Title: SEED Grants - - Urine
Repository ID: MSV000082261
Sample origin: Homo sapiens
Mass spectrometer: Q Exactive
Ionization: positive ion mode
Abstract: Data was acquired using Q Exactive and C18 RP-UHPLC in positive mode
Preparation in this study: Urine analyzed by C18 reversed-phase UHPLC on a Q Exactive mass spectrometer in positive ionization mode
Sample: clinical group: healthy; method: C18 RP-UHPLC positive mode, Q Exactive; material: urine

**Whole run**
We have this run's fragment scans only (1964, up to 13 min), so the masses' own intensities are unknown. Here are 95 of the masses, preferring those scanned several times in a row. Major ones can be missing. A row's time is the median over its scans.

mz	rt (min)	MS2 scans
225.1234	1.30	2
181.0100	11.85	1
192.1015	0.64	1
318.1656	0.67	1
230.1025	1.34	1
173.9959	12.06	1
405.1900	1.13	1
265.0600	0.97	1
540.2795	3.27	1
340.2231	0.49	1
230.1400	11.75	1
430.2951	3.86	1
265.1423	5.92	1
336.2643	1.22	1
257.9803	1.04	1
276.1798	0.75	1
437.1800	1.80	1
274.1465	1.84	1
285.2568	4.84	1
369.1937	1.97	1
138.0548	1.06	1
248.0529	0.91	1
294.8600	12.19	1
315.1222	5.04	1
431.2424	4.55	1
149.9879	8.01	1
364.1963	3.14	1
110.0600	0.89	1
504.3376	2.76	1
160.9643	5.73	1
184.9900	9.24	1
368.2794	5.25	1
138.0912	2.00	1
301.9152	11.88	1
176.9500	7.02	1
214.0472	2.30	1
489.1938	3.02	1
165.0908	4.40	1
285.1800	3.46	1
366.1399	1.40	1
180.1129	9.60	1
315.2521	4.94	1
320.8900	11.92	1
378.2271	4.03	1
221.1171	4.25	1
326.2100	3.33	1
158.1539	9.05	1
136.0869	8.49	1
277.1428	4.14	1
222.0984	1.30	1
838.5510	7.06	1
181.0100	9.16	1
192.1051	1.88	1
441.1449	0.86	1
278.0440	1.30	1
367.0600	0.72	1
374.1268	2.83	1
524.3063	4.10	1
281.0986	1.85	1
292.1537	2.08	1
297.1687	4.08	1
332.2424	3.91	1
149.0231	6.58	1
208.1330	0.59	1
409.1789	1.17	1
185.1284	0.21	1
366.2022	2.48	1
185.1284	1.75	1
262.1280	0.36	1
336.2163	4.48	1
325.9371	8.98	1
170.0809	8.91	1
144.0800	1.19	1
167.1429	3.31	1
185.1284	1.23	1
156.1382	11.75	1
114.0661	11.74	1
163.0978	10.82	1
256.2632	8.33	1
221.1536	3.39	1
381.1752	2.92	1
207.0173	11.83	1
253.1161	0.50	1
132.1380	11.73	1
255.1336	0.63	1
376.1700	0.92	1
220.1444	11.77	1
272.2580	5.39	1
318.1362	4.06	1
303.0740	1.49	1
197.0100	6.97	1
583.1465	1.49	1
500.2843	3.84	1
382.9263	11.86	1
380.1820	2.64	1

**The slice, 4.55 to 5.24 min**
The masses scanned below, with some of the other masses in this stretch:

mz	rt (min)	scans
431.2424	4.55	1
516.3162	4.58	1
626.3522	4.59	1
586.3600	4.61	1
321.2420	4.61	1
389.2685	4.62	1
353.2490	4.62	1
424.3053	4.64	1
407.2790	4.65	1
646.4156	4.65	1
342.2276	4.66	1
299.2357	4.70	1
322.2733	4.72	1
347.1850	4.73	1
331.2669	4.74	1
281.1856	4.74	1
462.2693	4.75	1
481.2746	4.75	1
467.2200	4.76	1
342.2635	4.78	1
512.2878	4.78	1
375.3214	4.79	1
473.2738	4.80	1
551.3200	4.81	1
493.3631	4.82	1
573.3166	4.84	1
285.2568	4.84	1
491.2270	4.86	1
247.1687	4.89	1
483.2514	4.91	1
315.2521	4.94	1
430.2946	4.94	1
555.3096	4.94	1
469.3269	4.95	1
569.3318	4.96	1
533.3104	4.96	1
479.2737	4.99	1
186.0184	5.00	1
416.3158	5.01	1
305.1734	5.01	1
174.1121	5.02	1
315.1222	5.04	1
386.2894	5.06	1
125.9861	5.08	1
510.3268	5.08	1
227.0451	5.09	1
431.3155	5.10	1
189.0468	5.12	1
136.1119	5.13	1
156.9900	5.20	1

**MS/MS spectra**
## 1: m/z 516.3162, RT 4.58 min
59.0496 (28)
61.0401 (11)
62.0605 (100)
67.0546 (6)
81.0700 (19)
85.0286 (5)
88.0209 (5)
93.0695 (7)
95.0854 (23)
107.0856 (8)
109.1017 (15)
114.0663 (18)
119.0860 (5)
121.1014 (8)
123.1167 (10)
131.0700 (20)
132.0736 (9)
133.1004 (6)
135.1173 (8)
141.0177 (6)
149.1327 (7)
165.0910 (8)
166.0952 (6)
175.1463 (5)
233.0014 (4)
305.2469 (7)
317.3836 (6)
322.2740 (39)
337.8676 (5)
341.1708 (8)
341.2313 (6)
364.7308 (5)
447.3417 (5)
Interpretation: Peaks explained: 322.2740 C20H36NO2+, 95.0854 C7H11+, 62.0605 C2H8NO+, 59.0496 C3H7O+. Best ion formula, uncertain: C26H46NO9+. Estimated probability 0.82.

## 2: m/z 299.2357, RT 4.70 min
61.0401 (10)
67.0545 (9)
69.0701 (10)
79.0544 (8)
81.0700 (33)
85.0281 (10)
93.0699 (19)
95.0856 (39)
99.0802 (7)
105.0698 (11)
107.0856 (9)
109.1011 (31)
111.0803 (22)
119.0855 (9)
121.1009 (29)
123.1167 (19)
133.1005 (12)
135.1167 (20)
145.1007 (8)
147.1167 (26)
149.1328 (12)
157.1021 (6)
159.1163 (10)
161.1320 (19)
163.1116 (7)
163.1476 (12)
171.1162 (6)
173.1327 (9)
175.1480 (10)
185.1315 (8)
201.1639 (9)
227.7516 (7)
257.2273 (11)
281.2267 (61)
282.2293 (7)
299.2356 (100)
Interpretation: Assigned ions: 281.2267 C21H29+, 109.1011 C8H13+, 95.0856 C7H11+, 81.0700 C6H9+. Composition C21H31O+; not identified further. Estimated probability 1.00.

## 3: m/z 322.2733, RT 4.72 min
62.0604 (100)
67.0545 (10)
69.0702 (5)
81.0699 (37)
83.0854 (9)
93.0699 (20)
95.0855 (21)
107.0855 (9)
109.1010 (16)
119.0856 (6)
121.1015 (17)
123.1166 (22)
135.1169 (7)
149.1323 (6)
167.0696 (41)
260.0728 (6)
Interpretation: Fragments are those of a N-acylethanolamine. Mass fits NAE 18:3, C20H35NO2, as [M+H]+.

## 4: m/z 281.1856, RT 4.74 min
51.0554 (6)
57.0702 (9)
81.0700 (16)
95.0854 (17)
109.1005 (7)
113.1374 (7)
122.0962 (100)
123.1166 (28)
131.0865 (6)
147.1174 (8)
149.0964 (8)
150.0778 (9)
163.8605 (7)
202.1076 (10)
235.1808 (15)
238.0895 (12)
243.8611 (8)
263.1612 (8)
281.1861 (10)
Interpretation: Composition C15H25N2O3+; not identified further. Estimated probability 0.96.

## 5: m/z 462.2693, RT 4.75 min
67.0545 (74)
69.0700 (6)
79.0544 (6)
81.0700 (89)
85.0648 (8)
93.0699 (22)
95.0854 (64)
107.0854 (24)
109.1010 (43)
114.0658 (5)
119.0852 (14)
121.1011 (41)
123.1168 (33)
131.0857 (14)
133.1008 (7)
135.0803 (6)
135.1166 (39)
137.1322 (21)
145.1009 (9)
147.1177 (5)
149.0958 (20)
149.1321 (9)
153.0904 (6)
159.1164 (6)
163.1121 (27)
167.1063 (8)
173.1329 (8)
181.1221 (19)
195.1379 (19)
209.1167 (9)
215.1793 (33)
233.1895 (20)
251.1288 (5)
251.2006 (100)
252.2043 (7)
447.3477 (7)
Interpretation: Likely formula C22H36O9 ([M+NH4]+, ion C22H40NO9+). Estimated probability 0.93.

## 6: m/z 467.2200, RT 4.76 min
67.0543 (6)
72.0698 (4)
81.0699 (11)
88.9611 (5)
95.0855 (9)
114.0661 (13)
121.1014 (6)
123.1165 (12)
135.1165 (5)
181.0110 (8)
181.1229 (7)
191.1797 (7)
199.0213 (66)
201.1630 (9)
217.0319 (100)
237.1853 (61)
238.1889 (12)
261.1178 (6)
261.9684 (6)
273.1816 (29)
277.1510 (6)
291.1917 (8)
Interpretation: By mass alone: 123.1165 C9H15+, 121.1014 C9H13+, 114.0661 C4H8N3O+, 95.0855 C7H11+, 81.0699 C6H9+. Formula: undetermined. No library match.

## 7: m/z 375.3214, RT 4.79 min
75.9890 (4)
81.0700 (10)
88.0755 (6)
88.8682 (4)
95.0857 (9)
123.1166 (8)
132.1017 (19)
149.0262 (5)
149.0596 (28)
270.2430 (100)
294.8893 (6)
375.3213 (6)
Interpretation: Formula candidates: C20H43N2O4+ 0.86. Under C20H43N2O4+: assigned ions: 270.2430 C16H32NO2+, 149.0596 C9H9O2+, 132.1017 C6H14NO2+. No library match.

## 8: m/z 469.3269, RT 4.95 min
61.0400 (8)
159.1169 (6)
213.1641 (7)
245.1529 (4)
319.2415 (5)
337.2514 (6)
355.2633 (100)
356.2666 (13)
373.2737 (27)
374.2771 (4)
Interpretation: Likely formula C25H41NO6 ([M+NH4]+, ion C25H45N2O6+). Estimated probability 0.85.
Ranked candidates for C25H41NO6 [M+NH4]+:
  CC(CCC(=O)O)C1CCC2C3C(O)CC4CC(OC(N)=O)CCC4(C)C3CC(O)C12C (in silico) 0.22
  something else 0.78

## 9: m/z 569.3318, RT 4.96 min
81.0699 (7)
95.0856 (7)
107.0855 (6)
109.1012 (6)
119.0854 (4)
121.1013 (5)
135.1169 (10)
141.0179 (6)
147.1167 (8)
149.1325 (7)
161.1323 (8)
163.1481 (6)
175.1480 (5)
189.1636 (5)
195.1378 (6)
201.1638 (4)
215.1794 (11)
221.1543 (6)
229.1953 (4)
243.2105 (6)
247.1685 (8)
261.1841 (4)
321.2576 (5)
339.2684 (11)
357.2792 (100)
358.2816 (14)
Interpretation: Peaks explained: 357.2792 C24H37O2+, 339.2684 C24H35O+, 215.1794 C16H23+, 161.1323 C12H17+, 147.1167 C11H15+, 135.1169 C10H15+. [M+H]+ of C30H48O10; probably CC(CCC(=O)O)C1CCC2C3C(O)CC4CC(OC5OC(C(=O)O)C(O)C(O)C5O)CCC4(C)C3CCC12C or a near isomer. Estimated probability 0.86. Likely class: Steroids and steroid derivatives.

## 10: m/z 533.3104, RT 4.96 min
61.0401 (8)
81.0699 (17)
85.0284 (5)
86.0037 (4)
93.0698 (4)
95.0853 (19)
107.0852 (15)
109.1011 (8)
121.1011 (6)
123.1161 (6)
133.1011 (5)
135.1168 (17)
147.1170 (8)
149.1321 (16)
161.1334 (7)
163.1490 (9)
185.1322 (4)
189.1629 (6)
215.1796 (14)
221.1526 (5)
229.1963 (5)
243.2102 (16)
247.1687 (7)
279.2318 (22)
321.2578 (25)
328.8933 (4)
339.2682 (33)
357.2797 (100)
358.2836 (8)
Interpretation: Elutes with scan 9, and together they fit one molecule, C30H48O10, as [M+H]+ there and [M+H-2H2O]+ here. That would make the ion C30H45O8+.

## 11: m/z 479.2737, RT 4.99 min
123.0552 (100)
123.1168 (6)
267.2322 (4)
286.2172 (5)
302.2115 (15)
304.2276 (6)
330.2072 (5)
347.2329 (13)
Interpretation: Mass differences fit C5H8O4 to 347.2329. Best ion formula, uncertain: C25H39N2O7+. Estimated probability 0.59.

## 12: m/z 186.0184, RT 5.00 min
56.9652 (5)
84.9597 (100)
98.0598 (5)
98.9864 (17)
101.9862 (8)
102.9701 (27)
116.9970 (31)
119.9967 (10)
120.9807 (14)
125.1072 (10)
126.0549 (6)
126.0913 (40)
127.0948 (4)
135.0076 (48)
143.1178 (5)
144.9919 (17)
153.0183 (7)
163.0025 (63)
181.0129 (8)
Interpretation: Formula: undetermined. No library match.

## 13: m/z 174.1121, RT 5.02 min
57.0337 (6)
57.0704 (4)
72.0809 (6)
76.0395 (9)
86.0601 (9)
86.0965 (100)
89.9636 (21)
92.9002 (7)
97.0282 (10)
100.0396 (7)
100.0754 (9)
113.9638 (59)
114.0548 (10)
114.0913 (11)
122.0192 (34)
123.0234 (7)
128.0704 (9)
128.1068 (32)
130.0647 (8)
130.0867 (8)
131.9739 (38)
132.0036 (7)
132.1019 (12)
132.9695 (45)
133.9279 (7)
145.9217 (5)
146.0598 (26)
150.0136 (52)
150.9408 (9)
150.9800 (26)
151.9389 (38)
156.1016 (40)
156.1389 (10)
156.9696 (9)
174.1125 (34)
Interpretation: Mass differences fit H2O to 156.1016, C2H2O to 132.1019, CH2O2 to 128.1068, C2H4O2 to 114.0913. Fragments: 156.1016 C8H14NO2+, 132.1019 C6H14NO2+, 128.1068 C7H14NO+, 114.0913 C6H12NO+, 97.0282 C5H5O2+, 86.0965 C5H12N+. Likely formula C8H15NO3 ([M+H]+, ion C8H16NO3+). Much of the strong signal is not assigned to this ion.

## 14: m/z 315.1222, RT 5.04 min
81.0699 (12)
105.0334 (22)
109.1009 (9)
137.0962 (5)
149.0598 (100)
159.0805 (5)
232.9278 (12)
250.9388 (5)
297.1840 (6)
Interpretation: Assigned product ions: 149.0598 C9H9O2+, 105.0334 C7H5O+. Likely Diethylene glycol dibenzoate, O=C(OCCOCCOC(=O)c1ccccc1)c1ccccc1 (C18H18O5, [M+H]+). Estimated probability 0.76.
Ranked candidates for C18H18O5 [M+H]+:
  Diethylene glycol dibenzoate, O=C(OCCOCCOC(=O)c1ccccc1)c1ccccc1 0.76
  1-(1-benzoyloxyethoxy)ethyl benzoate, CC(OC(=O)c1ccccc1)OC(C)OC(=O)c1ccccc1 0.04
  something else 0.20

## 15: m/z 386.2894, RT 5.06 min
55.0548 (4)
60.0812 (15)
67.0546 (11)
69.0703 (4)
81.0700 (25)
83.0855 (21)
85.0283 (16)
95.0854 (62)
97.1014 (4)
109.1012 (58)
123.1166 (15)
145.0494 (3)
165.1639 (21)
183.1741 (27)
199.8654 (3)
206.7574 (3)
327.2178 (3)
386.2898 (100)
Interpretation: Assigned product ions: 183.1741 C12H23O+, 109.1012 C8H13+, 95.0854 C7H11+, 81.0700 C6H9+. Likely formula C21H39NO5 ([M+H]+, ion C21H40NO5+). Estimated probability 0.83.

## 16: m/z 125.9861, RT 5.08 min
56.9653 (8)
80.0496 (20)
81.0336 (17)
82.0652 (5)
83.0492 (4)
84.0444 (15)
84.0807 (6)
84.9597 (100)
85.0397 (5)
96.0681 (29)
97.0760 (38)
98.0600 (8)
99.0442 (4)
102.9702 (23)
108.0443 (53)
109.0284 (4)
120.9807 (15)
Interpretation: Formula: undetermined. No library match.

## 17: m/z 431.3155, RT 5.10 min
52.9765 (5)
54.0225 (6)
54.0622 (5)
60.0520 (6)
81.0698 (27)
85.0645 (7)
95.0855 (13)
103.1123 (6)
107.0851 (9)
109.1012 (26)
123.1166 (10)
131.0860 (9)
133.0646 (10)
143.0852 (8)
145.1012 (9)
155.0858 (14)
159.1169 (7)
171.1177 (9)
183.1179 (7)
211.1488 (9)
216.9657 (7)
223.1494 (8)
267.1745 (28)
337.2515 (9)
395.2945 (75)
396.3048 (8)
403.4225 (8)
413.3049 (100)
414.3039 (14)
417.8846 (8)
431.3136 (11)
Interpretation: Composition C27H43O4+; not identified further. Estimated probability 0.99. Likely class: Steroids and steroid derivatives.

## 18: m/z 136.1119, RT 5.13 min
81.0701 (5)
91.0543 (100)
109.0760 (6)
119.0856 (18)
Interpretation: Composition C9H14N+; not identified further. Estimated probability 1.00. Likely class: Benzene and substituted derivatives.

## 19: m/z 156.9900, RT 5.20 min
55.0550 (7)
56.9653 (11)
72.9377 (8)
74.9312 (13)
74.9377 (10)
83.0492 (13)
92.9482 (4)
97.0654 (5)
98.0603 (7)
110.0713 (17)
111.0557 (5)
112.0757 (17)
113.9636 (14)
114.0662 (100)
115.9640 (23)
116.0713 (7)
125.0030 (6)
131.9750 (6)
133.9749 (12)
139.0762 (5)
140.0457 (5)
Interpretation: Formula: undetermined. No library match.

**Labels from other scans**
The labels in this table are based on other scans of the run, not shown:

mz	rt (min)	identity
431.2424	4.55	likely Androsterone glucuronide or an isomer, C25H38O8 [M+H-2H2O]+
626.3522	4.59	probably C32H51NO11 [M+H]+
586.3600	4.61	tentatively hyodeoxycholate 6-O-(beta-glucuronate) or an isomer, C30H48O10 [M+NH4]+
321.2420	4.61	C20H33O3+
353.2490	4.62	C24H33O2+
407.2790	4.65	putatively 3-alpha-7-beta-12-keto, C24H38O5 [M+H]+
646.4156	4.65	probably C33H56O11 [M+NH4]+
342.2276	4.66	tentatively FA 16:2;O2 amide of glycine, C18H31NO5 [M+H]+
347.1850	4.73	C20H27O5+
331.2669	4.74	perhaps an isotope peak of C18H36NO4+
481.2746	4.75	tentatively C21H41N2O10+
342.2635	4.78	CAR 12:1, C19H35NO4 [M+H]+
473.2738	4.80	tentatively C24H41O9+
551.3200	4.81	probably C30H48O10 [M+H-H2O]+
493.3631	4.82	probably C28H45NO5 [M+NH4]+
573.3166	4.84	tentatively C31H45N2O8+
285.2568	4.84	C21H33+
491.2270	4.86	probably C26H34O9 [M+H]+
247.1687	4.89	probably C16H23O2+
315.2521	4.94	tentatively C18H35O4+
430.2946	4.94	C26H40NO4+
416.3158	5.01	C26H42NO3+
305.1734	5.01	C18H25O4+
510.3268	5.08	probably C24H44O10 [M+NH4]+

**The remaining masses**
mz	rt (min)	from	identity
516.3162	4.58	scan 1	tentatively C26H46NO9+
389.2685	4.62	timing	probably [M+H-H2O]+ of the molecule that gives 407.2790 (putatively 3-alpha-7-beta-12-keto)
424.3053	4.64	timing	probably [M+NH4]+ of the molecule that gives 407.2790 (putatively 3-alpha-7-beta-12-keto)
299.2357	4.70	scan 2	C21H31O+
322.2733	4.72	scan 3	NAE 18:3, C20H35NO2 [M+H]+
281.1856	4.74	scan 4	C15H25N2O3+
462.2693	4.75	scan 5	probably C22H36O9 [M+NH4]+
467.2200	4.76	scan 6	no label
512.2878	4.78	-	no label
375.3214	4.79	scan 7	no label
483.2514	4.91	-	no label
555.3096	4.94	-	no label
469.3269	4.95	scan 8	probably C25H41NO6 [M+NH4]+
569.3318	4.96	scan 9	likely CC(CCC(=O)O)C1CCC2C3C(O)CC4CC(OC5OC(C(=O)O)C(O)C(O)C5O)CCC4(C)C3CCC12C or an isomer, C30H48O10 [M+H]+
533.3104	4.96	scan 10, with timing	probably [M+H-2H2O]+ of the molecule that gives 569.3318 (C30H48O10)
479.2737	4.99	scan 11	tentatively C25H39N2O7+
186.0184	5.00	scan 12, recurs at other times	no label (perhaps background, or a peak's tail)
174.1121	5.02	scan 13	probably C8H15NO3 [M+H]+ (the spectrum may be mixed)
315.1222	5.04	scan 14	likely Diethylene glycol dibenzoate, C18H18O5 [M+H]+, usually a lab contaminant
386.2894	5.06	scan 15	probably C21H39NO5 [M+H]+
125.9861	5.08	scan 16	no label
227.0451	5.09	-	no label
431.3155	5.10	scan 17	C27H43O4+
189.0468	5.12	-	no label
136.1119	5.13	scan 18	C9H14N+
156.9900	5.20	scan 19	no label

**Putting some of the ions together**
- At 4.65 min, 3 masses probably come from one molecule, putatively 3-alpha-7-beta-12-keto (C24H38O5): 407.2790 [M+H]+, 424.3053 [M+NH4]+ and 389.2685 [M+H-H2O]+.
- At 4.96 min, 2 masses probably come from one molecule, likely CC(CCC(=O)O)C1CCC2C3C(O)CC4CC(OC5OC(C(=O)O)C(O)C(O)C5O)CCC4(C)C3CCC12C or an isomer (C30H48O10): 569.3318 [M+H]+ and 533.3104 [M+H-2H2O]+.